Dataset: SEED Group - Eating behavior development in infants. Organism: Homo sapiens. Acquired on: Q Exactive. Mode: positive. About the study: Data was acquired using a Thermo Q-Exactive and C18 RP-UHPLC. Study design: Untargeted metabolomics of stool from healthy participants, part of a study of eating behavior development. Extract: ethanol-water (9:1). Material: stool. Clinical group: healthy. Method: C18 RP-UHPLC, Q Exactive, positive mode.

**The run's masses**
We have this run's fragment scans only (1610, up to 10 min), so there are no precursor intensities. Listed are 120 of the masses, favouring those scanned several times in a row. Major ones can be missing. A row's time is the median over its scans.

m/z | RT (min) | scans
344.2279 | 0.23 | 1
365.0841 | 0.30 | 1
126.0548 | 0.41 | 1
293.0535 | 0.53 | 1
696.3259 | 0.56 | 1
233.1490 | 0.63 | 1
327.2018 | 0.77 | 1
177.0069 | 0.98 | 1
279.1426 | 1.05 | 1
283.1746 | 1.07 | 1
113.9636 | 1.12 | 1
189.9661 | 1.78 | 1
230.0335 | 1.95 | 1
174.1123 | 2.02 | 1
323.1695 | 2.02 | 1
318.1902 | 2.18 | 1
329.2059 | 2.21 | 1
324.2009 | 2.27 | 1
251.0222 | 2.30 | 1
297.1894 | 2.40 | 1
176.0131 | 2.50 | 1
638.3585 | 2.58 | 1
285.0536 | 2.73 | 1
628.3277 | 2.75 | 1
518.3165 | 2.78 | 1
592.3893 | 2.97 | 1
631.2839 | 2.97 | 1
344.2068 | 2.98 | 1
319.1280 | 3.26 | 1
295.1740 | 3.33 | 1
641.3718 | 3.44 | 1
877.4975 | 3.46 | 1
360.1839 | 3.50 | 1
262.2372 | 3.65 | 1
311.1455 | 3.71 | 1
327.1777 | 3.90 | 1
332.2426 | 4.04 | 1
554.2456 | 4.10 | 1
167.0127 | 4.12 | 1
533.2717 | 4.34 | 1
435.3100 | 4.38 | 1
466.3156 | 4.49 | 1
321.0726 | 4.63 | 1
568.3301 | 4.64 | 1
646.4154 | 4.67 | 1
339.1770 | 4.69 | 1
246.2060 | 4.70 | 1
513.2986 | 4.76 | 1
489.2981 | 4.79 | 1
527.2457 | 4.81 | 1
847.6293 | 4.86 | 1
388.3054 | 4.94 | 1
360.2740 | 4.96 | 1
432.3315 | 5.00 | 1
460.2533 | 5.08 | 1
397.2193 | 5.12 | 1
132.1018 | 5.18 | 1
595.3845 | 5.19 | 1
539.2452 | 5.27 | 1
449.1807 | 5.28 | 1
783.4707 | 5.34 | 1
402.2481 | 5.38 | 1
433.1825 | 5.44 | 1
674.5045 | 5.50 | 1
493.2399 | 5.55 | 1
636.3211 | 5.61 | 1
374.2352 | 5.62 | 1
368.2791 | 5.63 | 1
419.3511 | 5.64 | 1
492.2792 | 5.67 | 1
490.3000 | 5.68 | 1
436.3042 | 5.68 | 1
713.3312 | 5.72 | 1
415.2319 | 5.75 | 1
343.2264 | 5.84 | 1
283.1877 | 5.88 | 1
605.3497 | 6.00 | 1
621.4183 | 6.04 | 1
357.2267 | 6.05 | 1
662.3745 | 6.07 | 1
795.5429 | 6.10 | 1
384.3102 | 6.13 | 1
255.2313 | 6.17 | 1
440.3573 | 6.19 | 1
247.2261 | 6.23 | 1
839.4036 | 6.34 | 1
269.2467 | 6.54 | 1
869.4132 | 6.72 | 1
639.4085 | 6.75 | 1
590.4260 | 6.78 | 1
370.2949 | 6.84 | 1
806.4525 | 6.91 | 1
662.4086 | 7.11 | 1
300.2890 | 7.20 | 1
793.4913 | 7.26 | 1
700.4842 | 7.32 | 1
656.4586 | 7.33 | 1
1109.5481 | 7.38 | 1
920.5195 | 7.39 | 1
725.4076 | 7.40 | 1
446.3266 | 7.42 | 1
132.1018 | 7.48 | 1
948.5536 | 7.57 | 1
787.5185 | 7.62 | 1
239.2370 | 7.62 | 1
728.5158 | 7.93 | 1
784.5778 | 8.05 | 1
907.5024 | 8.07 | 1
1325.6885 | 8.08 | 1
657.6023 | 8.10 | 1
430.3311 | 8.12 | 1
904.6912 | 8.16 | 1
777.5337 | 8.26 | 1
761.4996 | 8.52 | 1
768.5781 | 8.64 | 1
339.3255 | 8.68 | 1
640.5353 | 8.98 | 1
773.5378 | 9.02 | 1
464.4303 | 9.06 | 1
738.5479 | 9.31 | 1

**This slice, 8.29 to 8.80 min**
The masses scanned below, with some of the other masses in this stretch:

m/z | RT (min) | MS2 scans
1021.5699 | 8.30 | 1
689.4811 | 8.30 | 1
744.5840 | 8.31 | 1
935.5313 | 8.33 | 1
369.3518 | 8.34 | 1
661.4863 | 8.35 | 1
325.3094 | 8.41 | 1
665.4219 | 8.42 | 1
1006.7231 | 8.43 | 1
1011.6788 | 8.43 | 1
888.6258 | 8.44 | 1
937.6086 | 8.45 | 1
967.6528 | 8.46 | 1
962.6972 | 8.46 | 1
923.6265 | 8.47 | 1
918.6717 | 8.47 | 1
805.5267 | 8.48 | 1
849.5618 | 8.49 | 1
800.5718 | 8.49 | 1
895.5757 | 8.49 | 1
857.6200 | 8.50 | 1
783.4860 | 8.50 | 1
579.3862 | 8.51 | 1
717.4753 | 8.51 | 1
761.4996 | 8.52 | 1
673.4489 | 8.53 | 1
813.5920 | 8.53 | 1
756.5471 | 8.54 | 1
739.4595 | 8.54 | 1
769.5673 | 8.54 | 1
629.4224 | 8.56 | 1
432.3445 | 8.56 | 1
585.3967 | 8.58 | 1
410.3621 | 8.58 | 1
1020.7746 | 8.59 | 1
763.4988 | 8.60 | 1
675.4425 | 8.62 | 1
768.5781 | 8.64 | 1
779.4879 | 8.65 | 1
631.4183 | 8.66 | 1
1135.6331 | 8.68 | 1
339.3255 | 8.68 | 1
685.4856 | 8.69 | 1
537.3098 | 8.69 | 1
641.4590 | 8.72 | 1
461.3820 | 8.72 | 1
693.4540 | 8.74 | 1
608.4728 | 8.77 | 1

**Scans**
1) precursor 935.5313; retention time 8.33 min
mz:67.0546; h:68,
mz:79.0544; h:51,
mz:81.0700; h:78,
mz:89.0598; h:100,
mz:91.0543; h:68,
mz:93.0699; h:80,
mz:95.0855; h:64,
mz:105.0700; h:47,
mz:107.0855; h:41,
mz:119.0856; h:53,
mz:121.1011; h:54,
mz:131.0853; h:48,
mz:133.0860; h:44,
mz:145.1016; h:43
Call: By mass alone: 145.1016 C11H13+, 131.0853 C10H11+, 119.0856 C9H11+, 107.0855 C8H11+, 105.0700 C8H9+, 95.0855 C7H11+, 93.0699 C7H9+, 91.0543 C7H7+, 89.0598 C4H9O2+, 81.0700 C6H9+, 79.0544 C6H7+, 67.0546 C5H7+. No confident formula. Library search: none.

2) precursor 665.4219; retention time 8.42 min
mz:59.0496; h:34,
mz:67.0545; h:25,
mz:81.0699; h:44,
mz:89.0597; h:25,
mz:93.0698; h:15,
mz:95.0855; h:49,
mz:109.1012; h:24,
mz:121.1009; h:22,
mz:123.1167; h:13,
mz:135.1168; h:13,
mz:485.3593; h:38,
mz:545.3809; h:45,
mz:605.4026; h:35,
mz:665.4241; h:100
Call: Best ion formula, uncertain: C35H62NaO10+. (p = 0.77).
Peaks:
  59.0496 C3H7O+
  67.0545 C5H7+
  81.0699 C6H9+
  93.0698 C7H9+
  95.0855 C7H11+
  109.1012 C8H13+
  123.1167 C9H15+
  135.1168 C10H15+
  485.3593 C29H50NaO4+
  605.4026 C33H58NaO8+ (loss of C2H4O2)
  665.4241 C35H62NaO10+ precursor

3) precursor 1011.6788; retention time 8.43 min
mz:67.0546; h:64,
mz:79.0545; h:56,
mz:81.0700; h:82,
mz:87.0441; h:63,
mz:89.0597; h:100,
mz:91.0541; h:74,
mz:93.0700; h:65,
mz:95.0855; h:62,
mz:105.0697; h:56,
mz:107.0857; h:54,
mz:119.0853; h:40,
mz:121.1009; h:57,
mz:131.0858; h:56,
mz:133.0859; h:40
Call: C50H100NaO18+; most likely C50H100O18 as [M+Na]+. No structure assigned. This ion alone may not settle the call. (p = 0.87).
Peaks:
  67.0546 C5H7+
  79.0545 C6H7+
  81.0700 C6H9+
  87.0441 C4H7O2+
  89.0597 C4H9O2+
  91.0541 C7H7+
  93.0700 C7H9+
  95.0855 C7H11+
  105.0697 C8H9+
  107.0857 C8H11+
  119.0853 C9H11+
  131.0858 C10H11+

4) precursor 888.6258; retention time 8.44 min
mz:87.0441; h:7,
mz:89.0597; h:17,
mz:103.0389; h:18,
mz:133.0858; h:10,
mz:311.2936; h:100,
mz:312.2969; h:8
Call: Tentatively CCCCCCCCCCCCCCCCCC(=O)OCCOCCOCCOCCOCCOCCOCCOCCOCCOCCOCCOCCOCC(=O)O or a related isomer (C44H86O16, [M+NH4]+). (p = 0.67). Class: Carboxylic acids and derivatives.
Peaks:
  87.0441 C4H7O2+
  89.0597 C4H9O2+
  103.0389 C4H7O3+
  311.2936 C20H39O2+

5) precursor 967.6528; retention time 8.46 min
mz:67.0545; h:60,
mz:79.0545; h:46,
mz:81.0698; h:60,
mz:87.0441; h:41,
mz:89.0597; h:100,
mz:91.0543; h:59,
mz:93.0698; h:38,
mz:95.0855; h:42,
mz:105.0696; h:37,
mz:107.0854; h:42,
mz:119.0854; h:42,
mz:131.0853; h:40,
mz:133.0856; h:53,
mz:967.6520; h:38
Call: C48H96NaO17+; most likely C48H96O17 as [M+Na]+. No structure assigned. This ion alone may not settle the call. (p = 0.73).
Peaks:
  67.0545 C5H7+
  79.0545 C6H7+
  81.0698 C6H9+
  87.0441 C4H7O2+
  89.0597 C4H9O2+
  91.0543 C7H7+
  93.0698 C7H9+
  95.0855 C7H11+
  105.0696 C8H9+
  107.0854 C8H11+
  119.0854 C9H11+
  131.0853 C10H11+
  967.6520 C48H96NaO17+ precursor

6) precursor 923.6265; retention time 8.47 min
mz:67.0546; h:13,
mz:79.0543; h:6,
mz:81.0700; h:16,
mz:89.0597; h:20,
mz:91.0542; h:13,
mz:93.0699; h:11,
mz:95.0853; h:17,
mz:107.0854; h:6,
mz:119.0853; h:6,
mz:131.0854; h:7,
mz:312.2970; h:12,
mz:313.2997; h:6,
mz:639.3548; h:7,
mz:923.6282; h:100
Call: Tentatively CCCCCCCCCCCCCCCCCC(=O)OCCOCCOCCOCCOCCOCCOCCOCCOCCOCCOCCOCCOCCOCCO or a related isomer (C46H92O16, [M+Na]+). This ion alone may not settle the call. (p = 0.65).
Peaks:
  67.0546 C5H7+
  79.0543 C6H7+
  81.0700 C6H9+
  89.0597 C4H9O2+
  91.0542 C7H7+
  93.0699 C7H9+
  95.0853 C7H11+
  107.0854 C8H11+
  119.0853 C9H11+
  131.0854 C10H11+
  639.3548 C28H56NaO14+
  923.6282 C46H92NaO16+ precursor

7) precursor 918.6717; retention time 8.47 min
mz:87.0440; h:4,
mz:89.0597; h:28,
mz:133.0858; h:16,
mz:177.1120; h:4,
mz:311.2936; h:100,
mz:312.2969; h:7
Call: Appears at about the same time as scan 6, and the two masses fit one molecule, C46H92O16, as [M+Na]+ there and [M+NH4]+ here. [M+NH4]+ of C46H92O16; probably CCCCCCCCCCCCCCCCCC(=O)OCCOCCOCCOCCOCCOCCOCCOCCOCCOCCOCCOCCOCCOCCO or a near isomer. (p = 0.70).
Peaks:
  87.0440 C4H7O2+
  89.0597 C4H9O2+
  311.2936 C20H39O2+

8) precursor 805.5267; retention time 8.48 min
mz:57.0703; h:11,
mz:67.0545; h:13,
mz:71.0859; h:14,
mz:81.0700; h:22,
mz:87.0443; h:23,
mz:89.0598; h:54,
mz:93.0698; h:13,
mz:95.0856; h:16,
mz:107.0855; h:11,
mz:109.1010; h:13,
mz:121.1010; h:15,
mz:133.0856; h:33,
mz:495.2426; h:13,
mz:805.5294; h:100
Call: C40H78NaO14+; most likely C40H78O14 as [M+Na]+. No structure assigned. This scan alone may not settle the call. (p = 0.88).
Peaks:
  57.0703 C4H9+
  67.0545 C5H7+
  71.0859 C5H11+
  81.0700 C6H9+
  87.0443 C4H7O2+
  89.0598 C4H9O2+
  93.0698 C7H9+
  95.0856 C7H11+
  107.0855 C8H11+
  109.1010 C8H13+
  805.5294 C40H78NaO14+ precursor
Chance of each structure for C40H78O14 [M+Na]+:
  CCCCCCCCCCCCCCCCCC(=O)OCCOCCOCCOCCOCCOCCOCCOCCOCCOCCOCC(=O)O, p=39%
  none of these, p=61%

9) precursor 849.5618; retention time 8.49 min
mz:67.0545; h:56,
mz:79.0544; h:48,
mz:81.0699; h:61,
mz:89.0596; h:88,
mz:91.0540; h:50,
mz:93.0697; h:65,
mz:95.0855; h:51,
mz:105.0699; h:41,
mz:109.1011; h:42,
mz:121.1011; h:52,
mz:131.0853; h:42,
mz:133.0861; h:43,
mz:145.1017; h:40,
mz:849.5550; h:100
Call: By mass alone: 145.1017 C11H13+, 131.0853 C10H11+, 109.1011 C8H13+, 105.0699 C8H9+, 95.0855 C7H11+, 93.0697 C7H9+, 91.0540 C7H7+, 89.0596 C4H9O2+, 81.0699 C6H9+, 79.0544 C6H7+, 67.0545 C5H7+. No confident formula. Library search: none.

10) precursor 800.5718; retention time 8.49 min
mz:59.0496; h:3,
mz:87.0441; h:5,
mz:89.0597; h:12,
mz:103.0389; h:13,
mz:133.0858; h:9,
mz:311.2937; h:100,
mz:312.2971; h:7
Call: Elutes with scan 8, and together they fit one molecule, C40H78O14, as [M+Na]+ there and [M+NH4]+ here. [M+NH4]+ of C40H78O14; probably CCCCCCCCCCCCCCCCCC(=O)OCCOCCOCCOCCOCCOCCOCCOCCOCCOCCOCC(=O)O or a near isomer. (p = 0.74). Class: Carboxylic acids and derivatives.
Peaks:
  87.0441 C4H7O2+
  89.0597 C4H9O2+
  103.0389 C4H7O3+
  311.2937 C20H39O2+

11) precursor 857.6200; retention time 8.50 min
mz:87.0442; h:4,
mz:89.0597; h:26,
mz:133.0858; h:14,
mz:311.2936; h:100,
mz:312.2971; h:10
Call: Best ion formula, uncertain: C44H89O15+. (p = 0.73).
Peaks:
  87.0442 C4H7O2+
  89.0597 C4H9O2+
  311.2936 C20H39O2+

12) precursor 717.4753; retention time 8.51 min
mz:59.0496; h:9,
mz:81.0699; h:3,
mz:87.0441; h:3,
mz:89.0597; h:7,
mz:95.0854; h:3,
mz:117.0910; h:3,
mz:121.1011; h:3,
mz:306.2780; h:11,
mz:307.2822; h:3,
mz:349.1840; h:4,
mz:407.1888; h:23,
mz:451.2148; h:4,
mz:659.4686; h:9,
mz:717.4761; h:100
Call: C36H70NaO12+; most likely C36H70O12 as [M+Na]+. No structure assigned. This scan alone may not settle the call. (p = 0.79).
Peaks:
  59.0496 C3H7O+
  81.0699 C6H9+
  87.0441 C4H7O2+
  89.0597 C4H9O2+
  95.0854 C7H11+
  117.0910 C6H13O2+
  407.1888 C16H32NaO10+
  659.4686 C34H68NaO10+ (loss of C2H2O2)
  717.4761 C36H70NaO12+ precursor
Chance of each structure for C36H70O12 [M+Na]+:
  CCCCCCCCCCCCCCCCCC(=O)OCCOCCOCCOCCOCCOCCOCCOCCOCC(=O)O, p=35%
  none of these, p=65%

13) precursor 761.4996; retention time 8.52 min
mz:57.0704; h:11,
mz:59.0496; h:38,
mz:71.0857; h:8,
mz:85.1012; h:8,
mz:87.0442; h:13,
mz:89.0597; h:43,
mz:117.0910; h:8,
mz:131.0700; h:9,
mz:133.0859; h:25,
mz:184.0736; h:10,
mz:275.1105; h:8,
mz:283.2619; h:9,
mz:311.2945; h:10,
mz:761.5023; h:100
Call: Tentatively CCCCCCCCCCCCCCCCCC(=O)OCCOCCOCCOCCOCCOCCOCCOCCOCCOCC(=O)O or a related isomer (C38H74O13, [M+Na]+). This scan alone may not settle the call. (p = 0.67).
Peaks:
  57.0704 C4H9+
  59.0496 C3H7O+
  71.0857 C5H11+
  85.1012 C6H13+
  87.0442 C4H7O2+
  89.0597 C4H9O2+
  117.0910 C6H13O2+
  131.0700 C6H11O3+
  275.1105 C10H20NaO7+
  283.2619 C18H35O2+
  311.2945 C20H39O2+
  761.5023 C38H74NaO13+ precursor

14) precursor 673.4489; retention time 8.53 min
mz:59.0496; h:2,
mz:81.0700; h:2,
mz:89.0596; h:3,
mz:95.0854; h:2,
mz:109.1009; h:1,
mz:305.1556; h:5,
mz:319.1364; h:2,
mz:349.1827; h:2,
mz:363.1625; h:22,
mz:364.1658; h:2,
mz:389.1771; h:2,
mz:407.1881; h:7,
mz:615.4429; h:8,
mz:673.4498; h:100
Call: Tentatively CCCCCCCCCCCCCCCCCC(=O)OCCOCCOCCOCCOCCOCCOCCOCC(=O)O or a related isomer (C34H66O11, [M+Na]+). (p = 0.60). Class: Carboxylic acids and derivatives.
Peaks:
  59.0496 C3H7O+
  81.0700 C6H9+
  89.0596 C4H9O2+
  95.0854 C7H11+
  109.1009 C8H13+
  305.1556 C12H26NaO7+
  319.1364 C12H24NaO8+
  349.1827 C14H30NaO8+
  363.1625 C14H28NaO9+
  389.1771 C16H30NaO9+
  407.1881 C16H32NaO10+
  615.4429 C32H64NaO9+ (loss of C2H2O2)
  673.4498 C34H66NaO11+ precursor

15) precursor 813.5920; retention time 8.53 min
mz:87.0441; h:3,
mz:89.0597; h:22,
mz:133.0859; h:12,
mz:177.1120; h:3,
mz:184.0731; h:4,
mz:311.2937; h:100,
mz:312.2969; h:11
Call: Tentatively CCCCCCCCCCCCCCCCCC(=O)OCCOCCOCCOCCOCCOCCOCCOCCOCCOCCOCCOCCO or a related isomer (C42H84O14, [M+H]+). (p = 0.67).
Peaks:
  89.0597 C4H9O2+
  311.2937 C20H39O2+

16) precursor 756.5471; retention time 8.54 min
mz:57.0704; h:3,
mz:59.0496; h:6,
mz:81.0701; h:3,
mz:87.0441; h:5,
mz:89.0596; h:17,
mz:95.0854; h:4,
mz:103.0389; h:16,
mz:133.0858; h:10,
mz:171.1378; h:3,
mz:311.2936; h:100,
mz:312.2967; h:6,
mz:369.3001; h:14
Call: Elutes with scan 13, and together they fit one molecule, C38H74O13, as [M+Na]+ there and [M+NH4]+ here. [M+NH4]+ of C38H74O13; probably CCCCCCCCCCCCCCCCCC(=O)OCCOCCOCCOCCOCCOCCOCCOCCOCCOCC(=O)O or a near isomer. (p = 0.72).
Peaks:
  59.0496 C3H7O+
  87.0441 C4H7O2+
  89.0596 C4H9O2+
  95.0854 C7H11+
  103.0389 C4H7O3+
  311.2936 C20H39O2+
  369.3001 C22H41O4+

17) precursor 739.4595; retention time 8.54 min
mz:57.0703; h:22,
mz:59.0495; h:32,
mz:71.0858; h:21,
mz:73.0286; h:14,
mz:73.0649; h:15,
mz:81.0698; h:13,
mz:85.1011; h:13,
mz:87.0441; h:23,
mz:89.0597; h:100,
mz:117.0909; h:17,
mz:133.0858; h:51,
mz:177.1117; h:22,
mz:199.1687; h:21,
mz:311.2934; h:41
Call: Comes out with scan 12, and together they fit one molecule, C36H70O12, as [M+Na]+ there and [M+2Na-H]+ here. Going by this scan only: By mass alone: 117.0909 C6H13O2+, 89.0597 C4H9O2+, 87.0441 C4H7O2+, 85.1011 C6H13+, 81.0698 C6H9+, 73.0649 C4H9O+, 73.0286 C3H5O2+, 71.0858 C5H11+, 59.0495 C3H7O+, 57.0703 C4H9+. Formula candidates: C40H67O12+ 0.27. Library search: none.

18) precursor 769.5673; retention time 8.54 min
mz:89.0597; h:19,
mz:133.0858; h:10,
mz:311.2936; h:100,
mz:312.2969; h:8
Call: Tentatively CCCCCCCCCCCCCCCCCC(=O)OCCOCCOCCOCCOCCOCCOCCOCCOCCOCCOCCO or a related isomer (C40H80O13, [M+H]+). (p = 0.67).
Peaks:
  89.0597 C4H9O2+
  311.2936 C20H39O2+

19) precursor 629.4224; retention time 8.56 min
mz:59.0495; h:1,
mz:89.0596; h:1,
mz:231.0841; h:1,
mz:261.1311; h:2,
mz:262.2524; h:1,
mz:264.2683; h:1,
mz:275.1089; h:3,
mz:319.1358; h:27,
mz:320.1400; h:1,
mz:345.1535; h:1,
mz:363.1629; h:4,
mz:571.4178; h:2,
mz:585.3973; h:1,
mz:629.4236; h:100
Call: Tentatively CCCCCCCCCCCCCCCCCC(=O)OCCOCCOCCOCCOCCOCCOCC(=O)O or a related isomer (C32H62O10, [M+Na]+). (p = 0.64).
Peaks:
  89.0596 C4H9O2+
  261.1311 C10H22NaO6+
  275.1089 C10H20NaO7+
  319.1358 C12H24NaO8+
  629.4236 C32H62NaO10+ precursor

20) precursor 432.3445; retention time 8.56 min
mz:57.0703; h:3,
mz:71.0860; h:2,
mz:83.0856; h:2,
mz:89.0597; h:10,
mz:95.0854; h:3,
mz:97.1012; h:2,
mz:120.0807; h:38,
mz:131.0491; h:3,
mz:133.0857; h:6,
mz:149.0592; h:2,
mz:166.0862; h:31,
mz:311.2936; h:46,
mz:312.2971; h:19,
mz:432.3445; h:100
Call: [M+H]+ of C27H45NO3; probably N-Stearoyl phenylalanine, CCCCCCCCCCCCCCCCCC(=O)NC(Cc1ccccc1)C(=O)O or a near isomer. (p = 0.75).
Peaks:
  57.0703 C4H9+
  71.0860 C5H11+
  83.0856 C6H11+
  95.0854 C7H11+
  97.1012 C7H13+
  120.0807 C8H10N+
  131.0491 C9H7O+
  149.0592 C9H9O2+
  166.0862 C9H12NO2+
  311.2936 C20H39O2+
  432.3445 C27H46NO3+ precursor

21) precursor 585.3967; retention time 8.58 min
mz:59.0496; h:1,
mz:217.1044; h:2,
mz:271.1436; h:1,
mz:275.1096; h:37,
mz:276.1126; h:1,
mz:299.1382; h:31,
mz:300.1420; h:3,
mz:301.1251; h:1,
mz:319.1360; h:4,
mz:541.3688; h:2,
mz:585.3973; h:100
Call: Tentatively CCCCCCCCCCCCCCCCCC(=O)OCCOCCOCCOCCOCCOCC(=O)O or a related isomer (C30H58O9, [M+Na]+). This scan alone may not settle the call. (p = 0.65).
Peaks:
  217.1044 C8H18NaO5+
  275.1096 C10H20NaO7+
  319.1360 C12H24NaO8+
  541.3688 C28H54NaO8+ (loss of C2H4O)
  585.3973 C30H58NaO9+ precursor

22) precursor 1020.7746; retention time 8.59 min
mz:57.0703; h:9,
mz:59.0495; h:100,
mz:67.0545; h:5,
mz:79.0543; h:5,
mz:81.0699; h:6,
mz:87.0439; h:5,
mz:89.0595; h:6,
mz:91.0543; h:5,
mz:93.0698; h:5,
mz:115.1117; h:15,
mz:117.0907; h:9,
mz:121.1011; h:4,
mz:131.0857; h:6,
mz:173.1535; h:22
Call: By mass alone: 131.0857 C10H11+, 115.1117 C7H15O+, 91.0543 C7H7+, 89.0595 C4H9O2+, 87.0439 C4H7O2+, 81.0699 C6H9+, 67.0545 C5H7+, 59.0495 C3H7O+, 57.0703 C4H9+. No confident formula. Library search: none.

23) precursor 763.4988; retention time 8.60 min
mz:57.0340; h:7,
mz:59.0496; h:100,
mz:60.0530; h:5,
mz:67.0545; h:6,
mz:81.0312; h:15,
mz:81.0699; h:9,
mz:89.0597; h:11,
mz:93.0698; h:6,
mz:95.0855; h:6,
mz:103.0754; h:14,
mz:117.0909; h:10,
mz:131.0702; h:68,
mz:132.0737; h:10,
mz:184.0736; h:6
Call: By mass alone: 131.0702 C6H11O3+, 117.0909 C6H13O2+, 103.0754 C5H11O2+, 95.0855 C7H11+, 93.0698 C7H9+, 89.0597 C4H9O2+, 81.0699 C6H9+, 67.0545 C5H7+, 59.0496 C3H7O+, 57.0340 C3H5O+. No confident formula. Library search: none.

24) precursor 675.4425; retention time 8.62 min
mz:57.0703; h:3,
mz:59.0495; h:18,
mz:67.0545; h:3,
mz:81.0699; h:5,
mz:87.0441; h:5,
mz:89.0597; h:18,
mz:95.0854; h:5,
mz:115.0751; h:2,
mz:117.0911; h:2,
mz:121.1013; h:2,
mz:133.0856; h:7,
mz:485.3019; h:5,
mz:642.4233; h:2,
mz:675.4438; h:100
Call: By mass alone: 117.0911 C6H13O2+, 95.0854 C7H11+, 89.0597 C4H9O2+, 87.0441 C4H7O2+, 81.0699 C6H9+, 67.0545 C5H7+, 59.0495 C3H7O+, 57.0703 C4H9+. No confident formula. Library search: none.

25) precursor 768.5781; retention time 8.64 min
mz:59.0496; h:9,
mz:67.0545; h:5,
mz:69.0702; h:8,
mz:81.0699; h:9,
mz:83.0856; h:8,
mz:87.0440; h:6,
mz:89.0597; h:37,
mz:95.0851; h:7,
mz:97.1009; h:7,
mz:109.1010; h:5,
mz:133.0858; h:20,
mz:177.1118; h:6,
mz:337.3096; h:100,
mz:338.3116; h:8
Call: By mass alone: 97.1009 C7H13+, 95.0851 C7H11+, 89.0597 C4H9O2+, 87.0440 C4H7O2+, 83.0856 C6H11+, 81.0699 C6H9+, 69.0702 C5H9+, 67.0545 C5H7+, 59.0496 C3H7O+. No confident formula. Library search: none.

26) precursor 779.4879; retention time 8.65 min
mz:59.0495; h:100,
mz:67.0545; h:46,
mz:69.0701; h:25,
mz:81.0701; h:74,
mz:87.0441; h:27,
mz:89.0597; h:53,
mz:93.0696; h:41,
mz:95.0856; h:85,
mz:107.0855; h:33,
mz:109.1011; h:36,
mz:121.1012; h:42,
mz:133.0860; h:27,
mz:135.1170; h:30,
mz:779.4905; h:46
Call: By mass alone: 135.1170 C10H15+, 109.1011 C8H13+, 107.0855 C8H11+, 95.0856 C7H11+, 93.0696 C7H9+, 89.0597 C4H9O2+, 87.0441 C4H7O2+, 81.0701 C6H9+, 69.0701 C5H9+, 67.0545 C5H7+, 59.0495 C3H7O+. No confident formula. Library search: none.

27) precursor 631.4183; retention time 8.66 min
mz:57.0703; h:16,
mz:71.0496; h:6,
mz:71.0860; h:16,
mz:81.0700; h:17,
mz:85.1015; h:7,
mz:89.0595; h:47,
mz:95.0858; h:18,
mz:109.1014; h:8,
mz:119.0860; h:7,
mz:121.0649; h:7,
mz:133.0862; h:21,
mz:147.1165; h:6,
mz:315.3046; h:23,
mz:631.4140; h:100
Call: Formula candidates: C37H59O8+ 0.70. The first would be C37H58O8 as [M+H]+. Under C37H59O8+: assigned ions: 315.3046 C23H39+, 147.1165 C11H15+, 121.0649 C8H9O+, 119.0860 C9H11+, 109.1014 C8H13+, 95.0858 C7H11+, 85.1015 C6H13+, 81.0700 C6H9+, 71.0860 C5H11+, 71.0496 C4H7O+, 57.0703 C4H9+. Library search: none.

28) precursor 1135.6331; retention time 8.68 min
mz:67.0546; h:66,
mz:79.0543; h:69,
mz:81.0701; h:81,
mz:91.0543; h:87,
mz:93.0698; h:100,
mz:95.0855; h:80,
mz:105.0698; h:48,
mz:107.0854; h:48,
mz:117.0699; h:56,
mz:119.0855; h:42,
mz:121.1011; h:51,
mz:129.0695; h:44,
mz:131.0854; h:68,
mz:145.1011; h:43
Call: By mass alone: 145.1011 C11H13+, 131.0854 C10H11+, 129.0695 C10H9+, 119.0855 C9H11+, 117.0699 C9H9+, 107.0854 C8H11+, 105.0698 C8H9+, 95.0855 C7H11+, 93.0698 C7H9+, 91.0543 C7H7+, 81.0701 C6H9+, 79.0543 C6H7+, 67.0546 C5H7+. No confident formula. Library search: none.

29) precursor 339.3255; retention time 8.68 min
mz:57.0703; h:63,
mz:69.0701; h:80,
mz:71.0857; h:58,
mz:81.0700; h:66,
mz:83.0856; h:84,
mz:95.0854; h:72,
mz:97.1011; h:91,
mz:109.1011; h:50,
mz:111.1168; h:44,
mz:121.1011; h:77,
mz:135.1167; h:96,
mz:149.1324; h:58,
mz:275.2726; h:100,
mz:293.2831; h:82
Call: C22H43O2+; most likely C22H44O3 as [M+H-H2O]+. No structure assigned. (p = 0.82).
Peaks:
  57.0703 C4H9+
  69.0701 C5H9+
  71.0857 C5H11+
  81.0700 C6H9+
  83.0856 C6H11+
  95.0854 C7H11+
  97.1011 C7H13+
  109.1011 C8H13+
  111.1168 C8H15+
  135.1167 C10H15+
  149.1324 C11H17+
  275.2726 C20H35+
  293.2831 C20H37O+ (loss of C2H6O)

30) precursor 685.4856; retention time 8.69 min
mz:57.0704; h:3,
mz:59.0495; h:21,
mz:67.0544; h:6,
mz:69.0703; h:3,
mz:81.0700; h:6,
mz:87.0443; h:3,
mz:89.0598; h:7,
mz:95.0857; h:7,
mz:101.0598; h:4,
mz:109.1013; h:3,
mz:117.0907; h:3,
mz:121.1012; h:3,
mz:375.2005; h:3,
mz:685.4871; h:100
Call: Best ion formula, uncertain: C36H70NaO10+. This ion alone may not settle the call. (p = 0.80).
Peaks:
  57.0704 C4H9+
  59.0495 C3H7O+
  67.0544 C5H7+
  69.0703 C5H9+
  81.0700 C6H9+
  87.0443 C4H7O2+
  95.0857 C7H11+
  101.0598 C5H9O2+
  109.1013 C8H13+
  117.0907 C6H13O2+
  685.4871 C36H70NaO10+ precursor

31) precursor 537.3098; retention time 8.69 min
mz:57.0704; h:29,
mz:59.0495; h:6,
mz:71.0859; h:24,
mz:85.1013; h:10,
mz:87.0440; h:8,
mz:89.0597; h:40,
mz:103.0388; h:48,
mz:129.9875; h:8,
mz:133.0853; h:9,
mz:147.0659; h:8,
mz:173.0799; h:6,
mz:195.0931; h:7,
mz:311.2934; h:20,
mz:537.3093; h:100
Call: Best ion formula, uncertain: C31H47NaO4P+. This ion alone may not settle the call.

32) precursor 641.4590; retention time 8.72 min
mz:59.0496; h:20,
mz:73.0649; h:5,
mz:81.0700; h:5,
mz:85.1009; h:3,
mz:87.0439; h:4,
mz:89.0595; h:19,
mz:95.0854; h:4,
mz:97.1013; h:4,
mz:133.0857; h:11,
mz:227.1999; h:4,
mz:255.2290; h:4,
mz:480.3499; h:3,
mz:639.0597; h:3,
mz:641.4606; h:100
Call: C34H66NaO9+; most likely C34H66O9 as [M+Na]+. No structure assigned. This ion alone may not settle the call. (p = 0.80).
Peaks:
  59.0496 C3H7O+
  73.0649 C4H9O+
  81.0700 C6H9+
  85.1009 C6H13+
  87.0439 C4H7O2+
  95.0854 C7H11+
  97.1013 C7H13+
  227.1999 C14H27O2+
  641.4606 C34H66NaO9+ precursor

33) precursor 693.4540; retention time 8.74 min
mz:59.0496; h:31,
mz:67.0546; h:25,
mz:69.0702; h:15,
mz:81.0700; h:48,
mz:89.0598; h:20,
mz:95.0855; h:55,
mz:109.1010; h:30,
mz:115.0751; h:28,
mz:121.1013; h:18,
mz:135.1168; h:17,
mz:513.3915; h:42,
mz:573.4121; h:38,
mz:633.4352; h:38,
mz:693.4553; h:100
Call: C37H66NaO10+; most likely C37H66O10 as [M+Na]+. No structure assigned. (p = 0.78).
Peaks:
  59.0496 C3H7O+
  67.0546 C5H7+
  69.0702 C5H9+
  81.0700 C6H9+
  95.0855 C7H11+
  109.1010 C8H13+
  115.0751 C6H11O2+
  135.1168 C10H15+
  513.3915 C31H54NaO4+
  693.4553 C37H66NaO10+ precursor

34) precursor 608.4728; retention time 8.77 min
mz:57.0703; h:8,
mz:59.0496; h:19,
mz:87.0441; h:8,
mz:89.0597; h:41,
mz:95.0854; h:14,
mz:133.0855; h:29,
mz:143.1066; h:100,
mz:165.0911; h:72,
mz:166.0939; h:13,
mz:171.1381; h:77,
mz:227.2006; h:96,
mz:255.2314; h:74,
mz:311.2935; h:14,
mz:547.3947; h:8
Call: Tentatively CCCCCCCCCCCC(=O)OCCOCCOCCOCCOCCOCCOC(=O)CCCCCCC or a related isomer (C32H62O9, [M+NH4]+). (p = 0.52).
Peaks:
  57.0703 C4H9+
  59.0496 C3H7O+
  87.0441 C4H7O2+
  95.0854 C7H11+
  143.1066 C8H15O2+
  165.0911 C10H13O2+
  171.1381 C10H19O2+
  227.2006 C14H27O2+
  255.2314 C16H31O2+
  311.2935 C20H39O2+

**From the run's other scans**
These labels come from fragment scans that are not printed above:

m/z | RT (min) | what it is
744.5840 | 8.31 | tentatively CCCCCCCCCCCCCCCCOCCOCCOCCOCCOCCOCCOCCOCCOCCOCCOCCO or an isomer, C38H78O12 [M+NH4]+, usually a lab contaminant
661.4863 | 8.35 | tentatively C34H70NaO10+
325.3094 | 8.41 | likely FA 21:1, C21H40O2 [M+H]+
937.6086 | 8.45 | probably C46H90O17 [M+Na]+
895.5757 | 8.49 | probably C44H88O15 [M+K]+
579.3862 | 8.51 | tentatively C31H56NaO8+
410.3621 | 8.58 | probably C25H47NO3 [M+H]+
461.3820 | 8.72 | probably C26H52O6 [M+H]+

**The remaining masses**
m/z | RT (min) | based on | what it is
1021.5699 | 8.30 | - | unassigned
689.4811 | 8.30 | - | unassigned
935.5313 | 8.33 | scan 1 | unassigned
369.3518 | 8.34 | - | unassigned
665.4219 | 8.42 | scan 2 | tentatively C35H62NaO10+
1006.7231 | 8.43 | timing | probably [M+NH4]+ of the molecule that gives 1011.6788 (C50H100O18)
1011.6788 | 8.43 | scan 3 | probably C50H100O18 [M+Na]+
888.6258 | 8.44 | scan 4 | tentatively CCCCCCCCCCCCCCCCCC(=O)OCCOCCOCCOCCOCCOCCOCCOCCOCCOCCOCCOCCOCC(=O)O or an isomer, C44H86O16 [M+NH4]+, usually a lab contaminant
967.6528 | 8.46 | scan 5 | probably C48H96O17 [M+Na]+
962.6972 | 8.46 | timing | probably [M+NH4]+ of the molecule that gives 967.6528 (C48H96O17)
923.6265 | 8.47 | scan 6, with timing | probably [M+Na]+ of the molecule that gives 918.6717 (C46H92O16), usually a lab contaminant
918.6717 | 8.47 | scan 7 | likely CCCCCCCCCCCCCCCCCC(=O)OCCOCCOCCOCCOCCOCCOCCOCCOCCOCCOCCOCCOCCOCCO or an isomer, C46H92O16 [M+NH4]+, usually a lab contaminant
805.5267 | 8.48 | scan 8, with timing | probably [M+Na]+ of the molecule that gives 800.5718 (C40H78O14), usually a lab contaminant
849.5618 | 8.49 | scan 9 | unassigned
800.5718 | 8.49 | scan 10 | likely CCCCCCCCCCCCCCCCCC(=O)OCCOCCOCCOCCOCCOCCOCCOCCOCCOCCOCC(=O)O or an isomer, C40H78O14 [M+NH4]+, usually a lab contaminant
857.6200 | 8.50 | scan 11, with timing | probably [M+H]+ of the molecule that gives 895.5757 (C44H88O15)
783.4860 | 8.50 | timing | probably [M+2Na-H]+ of the molecule that gives 756.5471 (C38H74O13), usually a lab contaminant
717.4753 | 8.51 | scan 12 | probably C36H70O12 [M+Na]+, in a PEG-type series, so probably a contaminant
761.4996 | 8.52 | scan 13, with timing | probably [M+Na]+ of the molecule that gives 756.5471 (C38H74O13), usually a lab contaminant
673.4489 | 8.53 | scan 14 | tentatively CCCCCCCCCCCCCCCCCC(=O)OCCOCCOCCOCCOCCOCCOCCOCC(=O)O or an isomer, C34H66O11 [M+Na]+, usually a lab contaminant
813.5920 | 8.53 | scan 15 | tentatively CCCCCCCCCCCCCCCCCC(=O)OCCOCCOCCOCCOCCOCCOCCOCCOCCOCCOCCOCCO or an isomer, C42H84O14 [M+H]+, usually a lab contaminant
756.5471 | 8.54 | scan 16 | likely CCCCCCCCCCCCCCCCCC(=O)OCCOCCOCCOCCOCCOCCOCCOCCOCCOCC(=O)O or an isomer, C38H74O13 [M+NH4]+, usually a lab contaminant
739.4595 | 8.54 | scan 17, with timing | probably [M+2Na-H]+ of the molecule that gives 717.4753 (C36H70O12), in a PEG-type series, so probably a contaminant
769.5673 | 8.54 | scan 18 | tentatively CCCCCCCCCCCCCCCCCC(=O)OCCOCCOCCOCCOCCOCCOCCOCCOCCOCCOCCO or an isomer, C40H80O13 [M+H]+, usually a lab contaminant
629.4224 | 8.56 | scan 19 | tentatively CCCCCCCCCCCCCCCCCC(=O)OCCOCCOCCOCCOCCOCCOCC(=O)O or an isomer, C32H62O10 [M+Na]+, usually a lab contaminant
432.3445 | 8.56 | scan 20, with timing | likely N-Stearoyl phenylalanine or an isomer, C27H45NO3 [M+H]+, though it may just be [M+Na]+ of the molecule that gives 410.3621 (C25H47NO3)
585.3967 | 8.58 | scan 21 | tentatively CCCCCCCCCCCCCCCCCC(=O)OCCOCCOCCOCCOCCOCC(=O)O or an isomer, C30H58O9 [M+Na]+, usually a lab contaminant
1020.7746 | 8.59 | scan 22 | unassigned
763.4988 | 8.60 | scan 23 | unassigned
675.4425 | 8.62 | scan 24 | unassigned
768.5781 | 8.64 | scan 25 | unassigned
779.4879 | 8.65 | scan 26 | unassigned
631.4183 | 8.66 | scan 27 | unassigned
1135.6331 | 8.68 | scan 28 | unassigned
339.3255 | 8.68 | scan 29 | probably C22H44O3 [M+H-H2O]+
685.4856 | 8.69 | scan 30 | tentatively C36H70NaO10+
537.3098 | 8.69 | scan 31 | tentatively C31H47NaO4P+
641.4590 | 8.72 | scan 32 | probably C34H66O9 [M+Na]+
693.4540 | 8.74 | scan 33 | probably C37H66O10 [M+Na]+
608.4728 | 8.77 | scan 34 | tentatively CCCCCCCCCCCC(=O)OCCOCCOCCOCCOCCOCCOC(=O)CCCCCCC or an isomer, C32H62O9 [M+NH4]+, usually a lab contaminant

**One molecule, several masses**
- At 8.43 min, 2 masses probably come from one molecule, C50H100O18: 1011.6788 [M+Na]+ and 1006.7231 [M+NH4]+.
- At 8.46 min, 2 masses probably come from one molecule, C48H96O17: 967.6528 [M+Na]+ and 962.6972 [M+NH4]+.
- At 8.47 min, 2 masses probably come from one molecule, likely CCCCCCCCCCCCCCCCCC(=O)OCCOCCOCCOCCOCCOCCOCCOCCOCCOCCOCCOCCOCCOCCO or an isomer (C46H92O16), usually a lab contaminant: 918.6717 [M+NH4]+ and 923.6265 [M+Na]+.
- At 8.49 min, 2 masses probably come from one molecule, likely CCCCCCCCCCCCCCCCCC(=O)OCCOCCOCCOCCOCCOCCOCCOCCOCCOCCOCC(=O)O or an isomer (C40H78O14), usually a lab contaminant: 800.5718 [M+NH4]+ and 805.5267 [M+Na]+.
- At 8.49 min, 2 masses probably come from one molecule, C44H88O15: 895.5757 [M+K]+ and 857.6200 [M+H]+.
- At 8.51 min, 2 masses probably come from one molecule, C36H70O12, in a PEG-type series, so probably a contaminant: 717.4753 [M+Na]+ and 739.4595 [M+2Na-H]+.
- At 8.54 min, 3 masses probably come from one molecule, likely CCCCCCCCCCCCCCCCCC(=O)OCCOCCOCCOCCOCCOCCOCCOCCOCCOCC(=O)O or an isomer (C38H74O13), usually a lab contaminant: 756.5471 [M+NH4]+, 761.4996 [M+Na]+ and 783.4860 [M+2Na-H]+.